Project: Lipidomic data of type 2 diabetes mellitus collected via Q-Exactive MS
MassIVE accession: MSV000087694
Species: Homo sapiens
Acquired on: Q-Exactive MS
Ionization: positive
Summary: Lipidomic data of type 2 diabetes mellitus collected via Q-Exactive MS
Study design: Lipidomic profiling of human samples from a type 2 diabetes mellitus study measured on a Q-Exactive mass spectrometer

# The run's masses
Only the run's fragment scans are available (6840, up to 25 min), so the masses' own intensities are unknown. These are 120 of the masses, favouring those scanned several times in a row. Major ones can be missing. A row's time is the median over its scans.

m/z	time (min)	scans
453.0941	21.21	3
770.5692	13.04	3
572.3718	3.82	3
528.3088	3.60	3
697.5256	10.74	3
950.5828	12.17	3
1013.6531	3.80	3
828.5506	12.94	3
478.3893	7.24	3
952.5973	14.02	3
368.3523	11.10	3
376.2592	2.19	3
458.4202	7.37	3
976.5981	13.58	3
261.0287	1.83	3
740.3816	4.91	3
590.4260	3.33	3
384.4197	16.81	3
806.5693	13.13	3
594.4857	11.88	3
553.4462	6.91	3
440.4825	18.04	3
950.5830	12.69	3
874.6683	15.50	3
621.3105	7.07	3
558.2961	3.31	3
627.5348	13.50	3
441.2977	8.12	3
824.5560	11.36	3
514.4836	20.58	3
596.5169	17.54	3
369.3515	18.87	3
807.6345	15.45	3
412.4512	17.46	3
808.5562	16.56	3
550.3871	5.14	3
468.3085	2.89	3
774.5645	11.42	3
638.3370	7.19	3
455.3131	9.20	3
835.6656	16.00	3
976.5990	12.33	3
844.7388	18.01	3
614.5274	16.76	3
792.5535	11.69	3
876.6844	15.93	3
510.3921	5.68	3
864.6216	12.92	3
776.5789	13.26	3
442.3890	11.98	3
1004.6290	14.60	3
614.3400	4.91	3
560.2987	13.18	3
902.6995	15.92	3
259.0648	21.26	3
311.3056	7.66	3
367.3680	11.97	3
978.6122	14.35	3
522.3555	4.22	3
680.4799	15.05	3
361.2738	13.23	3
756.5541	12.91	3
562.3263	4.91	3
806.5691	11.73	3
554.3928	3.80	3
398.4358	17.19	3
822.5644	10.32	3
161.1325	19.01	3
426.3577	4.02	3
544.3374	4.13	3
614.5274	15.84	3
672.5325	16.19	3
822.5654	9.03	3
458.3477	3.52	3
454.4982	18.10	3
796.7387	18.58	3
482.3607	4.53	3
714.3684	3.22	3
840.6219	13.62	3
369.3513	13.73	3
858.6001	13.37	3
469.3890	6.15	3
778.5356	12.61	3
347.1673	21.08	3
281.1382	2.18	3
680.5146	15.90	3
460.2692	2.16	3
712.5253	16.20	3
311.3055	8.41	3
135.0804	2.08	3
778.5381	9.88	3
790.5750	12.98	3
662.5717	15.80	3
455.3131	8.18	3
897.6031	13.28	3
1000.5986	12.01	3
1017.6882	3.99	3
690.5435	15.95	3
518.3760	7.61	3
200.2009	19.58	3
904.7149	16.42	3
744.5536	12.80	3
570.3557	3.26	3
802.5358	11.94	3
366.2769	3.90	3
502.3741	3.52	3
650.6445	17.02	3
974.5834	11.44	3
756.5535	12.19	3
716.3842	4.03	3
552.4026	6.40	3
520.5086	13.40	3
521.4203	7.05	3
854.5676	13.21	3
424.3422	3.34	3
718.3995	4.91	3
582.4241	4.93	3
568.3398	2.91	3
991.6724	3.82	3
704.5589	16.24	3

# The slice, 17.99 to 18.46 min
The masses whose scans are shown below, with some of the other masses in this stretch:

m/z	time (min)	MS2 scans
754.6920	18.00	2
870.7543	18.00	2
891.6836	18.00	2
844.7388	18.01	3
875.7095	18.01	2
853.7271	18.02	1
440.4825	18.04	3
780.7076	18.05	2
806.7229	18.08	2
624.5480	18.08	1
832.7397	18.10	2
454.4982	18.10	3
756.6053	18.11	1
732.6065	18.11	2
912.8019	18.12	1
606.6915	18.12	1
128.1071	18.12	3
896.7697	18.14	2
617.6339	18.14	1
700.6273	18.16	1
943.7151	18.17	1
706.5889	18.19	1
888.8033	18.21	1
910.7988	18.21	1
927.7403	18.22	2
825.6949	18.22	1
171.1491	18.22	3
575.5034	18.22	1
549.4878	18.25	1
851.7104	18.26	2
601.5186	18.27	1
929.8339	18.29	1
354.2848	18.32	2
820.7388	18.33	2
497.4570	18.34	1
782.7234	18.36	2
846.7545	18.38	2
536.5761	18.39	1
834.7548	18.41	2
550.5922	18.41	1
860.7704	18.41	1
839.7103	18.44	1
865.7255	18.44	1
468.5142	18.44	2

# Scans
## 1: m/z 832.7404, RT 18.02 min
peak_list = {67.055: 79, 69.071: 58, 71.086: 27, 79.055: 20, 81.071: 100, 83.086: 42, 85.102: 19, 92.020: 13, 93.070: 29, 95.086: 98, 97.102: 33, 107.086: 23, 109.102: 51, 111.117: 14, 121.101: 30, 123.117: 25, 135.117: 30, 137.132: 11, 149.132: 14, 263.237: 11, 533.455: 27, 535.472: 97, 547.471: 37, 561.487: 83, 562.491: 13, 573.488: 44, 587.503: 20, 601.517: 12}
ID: Lipid: TG 49:3 (C52H94O6, [M+NH4]+).
Annotated peaks:
67.055 = C5H7+
69.071 = C5H9+
71.086 = C5H11+
79.055 = C6H7+
81.071 = C6H9+
83.086 = C6H11+
85.102 = C6H13+
93.070 = C7H9+
95.086 = C7H11+
97.102 = C7H13+
107.086 = C8H11+
109.102 = C8H13+
111.117 = C8H15+
121.101 = C9H13+
123.117 = C9H15+
135.117 = C10H15+
137.132 = C10H17+
149.132 = C11H17+
263.237 = C18H31O+
573.488 = C37H65O4+

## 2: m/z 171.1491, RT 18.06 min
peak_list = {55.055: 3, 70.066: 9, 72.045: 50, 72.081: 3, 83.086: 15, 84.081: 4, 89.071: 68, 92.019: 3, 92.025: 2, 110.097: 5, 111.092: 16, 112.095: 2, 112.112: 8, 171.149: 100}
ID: Likely formula C9H18N2O ([M+H]+, ion C9H19N2O+). (p = 0.92).
Possible structures for C9H18N2O [M+H]+ (probability):
3-Cyclohexyl-1,1-dimethylurea, CN(C)C(=O)NC1CCCCC1: 28%
something else: 72%
Annotated peaks:
55.055 = C4H7+
70.066 = C4H8N+
72.045 = C3H6NO+ (loss of C6H13N)
72.081 = C4H10N+ (loss of C5H9NO)
83.086 = C6H11+ (loss of C3H8N2O)
84.081 = C5H10N+ (loss of C4H9NO)
89.071 = C3H9N2O+ (loss of C6H10)
110.097 = C7H12N+ (loss of C2H7NO)
111.092 = C6H11N2+ (loss of C3H8O)
112.112 = C7H14N+ (loss of C2H5NO)
171.149 = precursor

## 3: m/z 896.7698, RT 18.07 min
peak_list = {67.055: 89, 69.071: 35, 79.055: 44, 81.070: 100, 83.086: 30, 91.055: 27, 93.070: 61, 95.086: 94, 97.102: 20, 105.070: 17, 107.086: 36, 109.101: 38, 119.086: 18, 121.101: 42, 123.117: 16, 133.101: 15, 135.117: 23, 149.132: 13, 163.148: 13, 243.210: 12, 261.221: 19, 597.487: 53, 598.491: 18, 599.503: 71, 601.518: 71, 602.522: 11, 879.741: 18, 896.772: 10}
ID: [M+NH4]+ of TG 54:6, C57H98O6 (rule-based lipid annotation).
Annotated peaks:
67.055 = C5H7+
69.071 = C5H9+
79.055 = C6H7+
81.070 = C6H9+
83.086 = C6H11+
91.055 = C7H7+
93.070 = C7H9+
95.086 = C7H11+
97.102 = C7H13+
105.070 = C8H9+
107.086 = C8H11+
109.101 = C8H13+
119.086 = C9H11+
121.101 = C9H13+
123.117 = C9H15+
133.101 = C10H13+
135.117 = C10H15+
149.132 = C11H17+
163.148 = C12H19+
896.772 = precursor

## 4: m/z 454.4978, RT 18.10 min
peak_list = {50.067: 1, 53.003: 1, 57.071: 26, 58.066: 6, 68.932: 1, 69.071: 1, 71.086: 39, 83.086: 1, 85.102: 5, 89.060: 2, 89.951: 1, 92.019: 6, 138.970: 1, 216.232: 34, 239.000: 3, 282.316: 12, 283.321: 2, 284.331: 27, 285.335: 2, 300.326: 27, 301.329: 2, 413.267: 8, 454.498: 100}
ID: Composition C30H64NO+; not identified further. (p = 0.99).
Annotated peaks:
57.071 = C4H9+
58.066 = C3H8N+
71.086 = C5H11+
85.102 = C6H13+
216.232 = C13H30NO+
282.316 = C19H40N+
454.498 = precursor

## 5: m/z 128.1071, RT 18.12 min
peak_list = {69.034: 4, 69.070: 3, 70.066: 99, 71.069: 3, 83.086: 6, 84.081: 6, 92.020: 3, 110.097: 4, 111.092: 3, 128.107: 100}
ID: Composition C7H14NO+; not identified further. (p = 0.99).
Annotated peaks:
69.034 = C4H5O+ (loss of C3H9N)
70.066 = C4H8N+ (loss of C3H6O)
83.086 = C6H11+ (loss of CH3NO)
84.081 = C5H10N+ (loss of C2H4O)
128.107 = precursor

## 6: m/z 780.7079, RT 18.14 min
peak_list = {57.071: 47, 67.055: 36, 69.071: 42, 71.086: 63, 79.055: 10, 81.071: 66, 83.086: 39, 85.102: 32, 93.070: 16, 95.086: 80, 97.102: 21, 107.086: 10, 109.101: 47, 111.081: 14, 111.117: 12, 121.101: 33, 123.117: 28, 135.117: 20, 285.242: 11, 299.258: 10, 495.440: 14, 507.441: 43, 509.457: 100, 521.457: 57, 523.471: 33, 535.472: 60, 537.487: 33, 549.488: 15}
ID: Level 3: TG 45:1 | C48H90O6 | [M+NH4]+.
Annotated peaks:
57.071 = C4H9+
67.055 = C5H7+
69.071 = C5H9+
71.086 = C5H11+
79.055 = C6H7+
81.071 = C6H9+
83.086 = C6H11+
85.102 = C6H13+
93.070 = C7H9+
95.086 = C7H11+
97.102 = C7H13+
107.086 = C8H11+
109.101 = C8H13+
111.081 = C7H11O+
111.117 = C8H15+
121.101 = C9H13+
123.117 = C9H15+
135.117 = C10H15+
299.258 = C18H35O3+
509.457 = C32H61O4+
521.457 = C33H61O4+
535.472 = C34H63O4+

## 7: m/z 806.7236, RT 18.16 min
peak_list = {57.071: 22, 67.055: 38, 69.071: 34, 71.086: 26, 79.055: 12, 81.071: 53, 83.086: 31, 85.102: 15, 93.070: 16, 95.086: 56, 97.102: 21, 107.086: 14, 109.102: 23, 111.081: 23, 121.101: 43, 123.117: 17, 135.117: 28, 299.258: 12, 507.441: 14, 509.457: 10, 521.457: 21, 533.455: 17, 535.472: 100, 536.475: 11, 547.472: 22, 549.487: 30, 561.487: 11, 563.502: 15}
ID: [M+NH4]+ of TG 47:2, C50H92O6 (rule-based lipid annotation). Only the total of carbons and double bonds is known.
Annotated peaks:
57.071 = C4H9+
67.055 = C5H7+
69.071 = C5H9+
71.086 = C5H11+
79.055 = C6H7+
81.071 = C6H9+
83.086 = C6H11+
85.102 = C6H13+
93.070 = C7H9+
95.086 = C7H11+
97.102 = C7H13+
107.086 = C8H11+
109.102 = C8H13+
111.081 = C7H11O+
121.101 = C9H13+
123.117 = C9H15+
135.117 = C10H15+
507.441 = C32H59O4+
509.457 = C32H61O4+
521.457 = C33H61O4+
535.472 = C34H63O4+
547.472 = C35H63O4+

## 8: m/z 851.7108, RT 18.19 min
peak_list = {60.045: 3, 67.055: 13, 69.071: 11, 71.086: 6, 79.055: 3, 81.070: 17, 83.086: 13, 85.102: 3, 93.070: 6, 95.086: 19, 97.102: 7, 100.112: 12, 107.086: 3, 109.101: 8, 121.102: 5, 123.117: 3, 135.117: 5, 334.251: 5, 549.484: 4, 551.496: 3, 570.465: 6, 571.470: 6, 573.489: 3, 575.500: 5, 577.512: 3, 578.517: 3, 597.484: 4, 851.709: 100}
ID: Likely formula C53H96O6 ([M+Na]+, ion C53H96NaO6+). (p = 0.92).
Annotated peaks:
67.055 = C5H7+
69.071 = C5H9+
71.086 = C5H11+
79.055 = C6H7+
81.070 = C6H9+
83.086 = C6H11+
85.102 = C6H13+
93.070 = C7H9+
95.086 = C7H11+
97.102 = C7H13+
107.086 = C8H11+
109.101 = C8H13+
121.102 = C9H13+
123.117 = C9H15+
135.117 = C10H15+
334.251 = C21H34O3+•
571.470 = C35H64NaO4+
851.709 = precursor

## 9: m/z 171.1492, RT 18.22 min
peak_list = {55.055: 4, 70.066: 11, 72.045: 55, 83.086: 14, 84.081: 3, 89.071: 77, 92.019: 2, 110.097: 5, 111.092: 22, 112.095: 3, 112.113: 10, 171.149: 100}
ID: Likely formula C9H18N2O ([M+H]+, ion C9H19N2O+). (p = 0.92).
Possible structures for C9H18N2O [M+H]+ (probability):
3-Cyclohexyl-1,1-dimethylurea, CN(C)C(=O)NC1CCCCC1: 28%
something else: 72%
Annotated peaks:
55.055 = C4H7+
70.066 = C4H8N+
72.045 = C3H6NO+ (loss of C6H13N)
83.086 = C6H11+ (loss of C3H8N2O)
84.081 = C5H10N+ (loss of C4H9NO)
89.071 = C3H9N2O+ (loss of C6H10)
110.097 = C7H12N+ (loss of C2H7NO)
111.092 = C6H11N2+ (loss of C3H8O)
112.113 = C7H14N+ (loss of C2H5NO)
171.149 = precursor

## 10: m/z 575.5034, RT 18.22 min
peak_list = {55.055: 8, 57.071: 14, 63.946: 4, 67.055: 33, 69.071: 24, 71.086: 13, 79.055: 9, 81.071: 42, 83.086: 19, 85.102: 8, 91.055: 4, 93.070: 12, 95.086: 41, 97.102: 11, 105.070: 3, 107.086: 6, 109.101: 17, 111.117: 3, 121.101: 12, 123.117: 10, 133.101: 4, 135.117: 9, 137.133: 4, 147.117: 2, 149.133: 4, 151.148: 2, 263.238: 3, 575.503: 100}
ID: Composition C37H67O4+; not identified further. (p = 1.00). Likely class: Glycerolipids.
Annotated peaks:
55.055 = C4H7+
57.071 = C4H9+
67.055 = C5H7+
69.071 = C5H9+
71.086 = C5H11+
79.055 = C6H7+
81.071 = C6H9+
83.086 = C6H11+
85.102 = C6H13+
91.055 = C7H7+
93.070 = C7H9+
95.086 = C7H11+
97.102 = C7H13+
105.070 = C8H9+
107.086 = C8H11+
109.101 = C8H13+
111.117 = C8H15+
121.101 = C9H13+
123.117 = C9H15+
133.101 = C10H13+
135.117 = C10H15+
137.133 = C10H17+
147.117 = C11H15+
149.133 = C11H17+
151.148 = C11H19+
263.238 = C18H31O+
575.503 = precursor

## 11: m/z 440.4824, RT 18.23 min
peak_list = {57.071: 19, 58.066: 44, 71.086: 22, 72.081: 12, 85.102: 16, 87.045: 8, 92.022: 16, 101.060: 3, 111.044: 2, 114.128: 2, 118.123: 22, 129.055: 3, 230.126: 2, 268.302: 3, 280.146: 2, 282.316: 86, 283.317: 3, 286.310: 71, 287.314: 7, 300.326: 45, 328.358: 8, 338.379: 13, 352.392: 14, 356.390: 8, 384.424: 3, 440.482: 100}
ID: Composition C29H62NO+; not identified further. (p = 0.95).
Annotated peaks:
57.071 = C4H9+
58.066 = C3H8N+
71.086 = C5H11+
72.081 = C4H10N+
85.102 = C6H13+
118.123 = C6H16NO+
282.316 = C19H40N+
328.358 = C21H46NO+
338.379 = C23H48N+
356.390 = C23H50NO+ (loss of C6H12)
440.482 = precursor

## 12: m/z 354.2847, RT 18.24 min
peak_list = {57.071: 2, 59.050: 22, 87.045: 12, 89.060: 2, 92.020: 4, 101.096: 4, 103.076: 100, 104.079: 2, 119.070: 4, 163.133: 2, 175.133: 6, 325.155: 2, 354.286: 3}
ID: Likely formula C17H36O6 ([M+NH4]+, ion C17H40NO6+). (p = 0.95).
Possible structures for C17H36O6 [M+NH4]+ (probability):
CCCCOCCOCCOCOCCOCCOCCCC: 42%
something else: 58%
Annotated peaks:
59.050 = C3H7O+
87.045 = C4H7O2+
103.076 = C5H11O2+
175.133 = C9H19O3+
354.286 = precursor

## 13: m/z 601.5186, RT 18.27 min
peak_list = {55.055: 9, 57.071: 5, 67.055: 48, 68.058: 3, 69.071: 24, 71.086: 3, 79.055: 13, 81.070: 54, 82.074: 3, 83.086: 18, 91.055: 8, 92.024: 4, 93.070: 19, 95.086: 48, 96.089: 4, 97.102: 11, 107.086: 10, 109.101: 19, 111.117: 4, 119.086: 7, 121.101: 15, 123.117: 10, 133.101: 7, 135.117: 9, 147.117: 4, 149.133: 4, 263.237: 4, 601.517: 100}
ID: Tentative formulas, best first: C39H69O4+, score 0.89. Top candidate: [M+H]+ of C39H68O4. Under C39H69O4+: fragment formulas: 149.133 C11H17+, 147.117 C11H15+, 135.117 C10H15+, 133.101 C10H13+, 123.117 C9H15+, 121.101 C9H13+, 119.086 C9H11+, 111.117 C8H15+, 109.101 C8H13+, 107.086 C8H11+, 97.102 C7H13+, 95.086 C7H11+, 93.070 C7H9+, 91.055 C7H7+, 83.086 C6H11+, 81.070 C6H9+, 79.055 C6H7+, 71.086 C5H11+, 69.071 C5H9+, 67.055 C5H7+, 57.071 C4H9+, 55.055 C4H7+. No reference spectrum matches.

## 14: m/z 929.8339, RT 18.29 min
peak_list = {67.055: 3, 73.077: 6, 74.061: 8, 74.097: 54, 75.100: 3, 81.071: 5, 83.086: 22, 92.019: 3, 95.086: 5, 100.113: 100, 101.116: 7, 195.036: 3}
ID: Best ion formula, uncertain: C59H110NO6+. What was isolated is the M+1 isotope of that ion. (p = 0.53)

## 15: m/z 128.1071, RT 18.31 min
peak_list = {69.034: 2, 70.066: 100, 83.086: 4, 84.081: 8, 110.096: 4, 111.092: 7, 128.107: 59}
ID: Composition C7H14NO+; not identified further. (p = 0.99).
Annotated peaks:
70.066 = C4H8N+ (loss of C3H6O)
84.081 = C5H10N+ (loss of C2H4O)
110.096 = C7H12N+ (loss of H2O)
128.107 = precursor

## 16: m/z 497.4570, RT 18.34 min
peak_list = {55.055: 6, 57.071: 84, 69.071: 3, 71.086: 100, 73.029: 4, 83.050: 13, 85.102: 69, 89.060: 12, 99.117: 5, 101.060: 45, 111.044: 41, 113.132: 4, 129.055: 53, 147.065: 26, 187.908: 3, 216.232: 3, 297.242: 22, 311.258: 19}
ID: Composition C31H61O4+; not identified further. (p = 0.99).
Annotated peaks:
55.055 = C4H7+
57.071 = C4H9+
71.086 = C5H11+
83.050 = C5H7O+
85.102 = C6H13+
99.117 = C7H15+
101.060 = C5H9O2+
111.044 = C6H7O2+
113.132 = C8H17+
129.055 = C6H9O3+
147.065 = C6H11O4+
311.258 = C19H35O3+

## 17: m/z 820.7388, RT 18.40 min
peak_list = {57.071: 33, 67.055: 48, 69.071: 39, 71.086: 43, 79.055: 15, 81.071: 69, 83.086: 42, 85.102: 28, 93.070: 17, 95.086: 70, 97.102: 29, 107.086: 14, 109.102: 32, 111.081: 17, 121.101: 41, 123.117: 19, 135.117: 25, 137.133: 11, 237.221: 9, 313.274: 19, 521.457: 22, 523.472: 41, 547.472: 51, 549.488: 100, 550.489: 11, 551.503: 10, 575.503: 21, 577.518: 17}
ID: Lipid: TG 48:2 (C51H94O6, [M+NH4]+).
Annotated peaks:
57.071 = C4H9+
67.055 = C5H7+
69.071 = C5H9+
71.086 = C5H11+
79.055 = C6H7+
81.071 = C6H9+
83.086 = C6H11+
85.102 = C6H13+
93.070 = C7H9+
95.086 = C7H11+
97.102 = C7H13+
107.086 = C8H11+
109.102 = C8H13+
111.081 = C7H11O+
121.101 = C9H13+
123.117 = C9H15+
135.117 = C10H15+
137.133 = C10H17+
237.221 = C16H29O+
521.457 = C33H61O4+
547.472 = C35H63O4+
549.488 = C35H65O4+

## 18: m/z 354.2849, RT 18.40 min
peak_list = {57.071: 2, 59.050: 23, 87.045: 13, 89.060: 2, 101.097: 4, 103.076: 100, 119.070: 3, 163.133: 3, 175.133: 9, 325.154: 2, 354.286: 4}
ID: Likely formula C17H36O6 ([M+NH4]+, ion C17H40NO6+). (p = 0.95).
Possible structures for C17H36O6 [M+NH4]+ (probability):
CCCCOCCOCCOCOCCOCCOCCCC: 42%
something else: 58%
Annotated peaks:
59.050 = C3H7O+
87.045 = C4H7O2+
103.076 = C5H11O2+
175.133 = C9H19O3+
354.286 = precursor

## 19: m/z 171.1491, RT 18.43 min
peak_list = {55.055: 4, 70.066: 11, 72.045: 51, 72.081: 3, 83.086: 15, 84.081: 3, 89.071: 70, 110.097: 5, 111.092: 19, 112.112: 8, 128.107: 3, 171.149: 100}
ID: Likely formula C9H18N2O ([M+H]+, ion C9H19N2O+). (p = 0.92).
Possible structures for C9H18N2O [M+H]+ (probability):
3-Cyclohexyl-1,1-dimethylurea, CN(C)C(=O)NC1CCCCC1: 28%
something else: 72%
Annotated peaks:
55.055 = C4H7+
70.066 = C4H8N+
72.045 = C3H6NO+ (loss of C6H13N)
72.081 = C4H10N+ (loss of C5H9NO)
83.086 = C6H11+ (loss of C3H8N2O)
84.081 = C5H10N+ (loss of C4H9NO)
89.071 = C3H9N2O+ (loss of C6H10)
110.097 = C7H12N+ (loss of C2H7NO)
111.092 = C6H11N2+ (loss of C3H8O)
112.112 = C7H14N+ (loss of C2H5NO)
171.149 = precursor

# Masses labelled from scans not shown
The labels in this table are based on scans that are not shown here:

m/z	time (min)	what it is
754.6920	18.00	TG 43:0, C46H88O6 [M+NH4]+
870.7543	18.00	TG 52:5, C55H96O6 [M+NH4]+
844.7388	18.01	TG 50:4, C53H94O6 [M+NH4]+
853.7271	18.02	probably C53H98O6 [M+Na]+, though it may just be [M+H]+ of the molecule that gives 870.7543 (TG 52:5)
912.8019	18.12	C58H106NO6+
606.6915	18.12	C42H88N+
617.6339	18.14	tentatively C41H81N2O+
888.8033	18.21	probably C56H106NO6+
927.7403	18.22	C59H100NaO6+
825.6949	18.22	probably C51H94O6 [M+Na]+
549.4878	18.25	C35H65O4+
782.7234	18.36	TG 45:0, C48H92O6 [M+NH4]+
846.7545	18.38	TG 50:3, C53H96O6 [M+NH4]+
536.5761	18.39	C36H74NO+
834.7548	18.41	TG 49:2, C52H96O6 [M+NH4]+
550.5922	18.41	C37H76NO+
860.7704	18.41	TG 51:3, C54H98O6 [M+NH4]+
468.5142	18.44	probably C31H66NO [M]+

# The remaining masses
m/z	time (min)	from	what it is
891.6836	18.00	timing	probably [M+K]+ of the molecule that gives 870.7543 (TG 52:5)
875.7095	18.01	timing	probably [M+Na]+ of the molecule that gives 870.7543 (TG 52:5)
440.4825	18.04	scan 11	C29H62NO+
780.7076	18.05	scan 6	TG 45:1, C48H90O6 [M+NH4]+
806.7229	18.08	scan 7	TG 47:2, C50H92O6 [M+NH4]+
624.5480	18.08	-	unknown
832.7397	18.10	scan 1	TG 49:3, C52H94O6 [M+NH4]+
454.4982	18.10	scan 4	C30H64NO+
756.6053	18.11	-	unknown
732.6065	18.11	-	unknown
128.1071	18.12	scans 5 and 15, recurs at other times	C7H14NO+ (perhaps background, or a peak's tail)
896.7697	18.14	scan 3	TG 54:6, C57H98O6 [M+NH4]+
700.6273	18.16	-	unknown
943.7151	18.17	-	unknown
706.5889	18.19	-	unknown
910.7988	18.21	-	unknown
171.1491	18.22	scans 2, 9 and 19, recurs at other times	probably C9H18N2O [M+H]+ (perhaps background, or a peak's tail)
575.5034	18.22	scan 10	C37H67O4+
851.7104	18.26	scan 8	probably C53H96O6 [M+Na]+
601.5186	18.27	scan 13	unknown
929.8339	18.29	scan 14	perhaps an isotope peak of C59H110NO6+
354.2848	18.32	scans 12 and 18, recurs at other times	probably C17H36O6 [M+NH4]+ (perhaps background, or a peak's tail)
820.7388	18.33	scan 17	TG 48:2, C51H94O6 [M+NH4]+
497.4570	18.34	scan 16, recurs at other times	C31H61O4+ (perhaps background, or a peak's tail)
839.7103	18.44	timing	probably [M+Na]+ of the molecule that gives 834.7548 (TG 49:2)
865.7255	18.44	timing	probably [M+Na]+ of the molecule that gives 860.7704 (TG 51:3)

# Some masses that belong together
- At 18.00 min, 3 masses probably come from one molecule, TG 52:5 (C55H96O6): 870.7543 [M+NH4]+, 875.7095 [M+Na]+ and 891.6836 [M+K]+.
- At 18.41 min, 2 masses probably come from one molecule, TG 49:2 (C52H96O6): 834.7548 [M+NH4]+ and 839.7103 [M+Na]+.
- At 18.41 min, 2 masses probably come from one molecule, TG 51:3 (C54H98O6): 860.7704 [M+NH4]+ and 865.7255 [M+Na]+.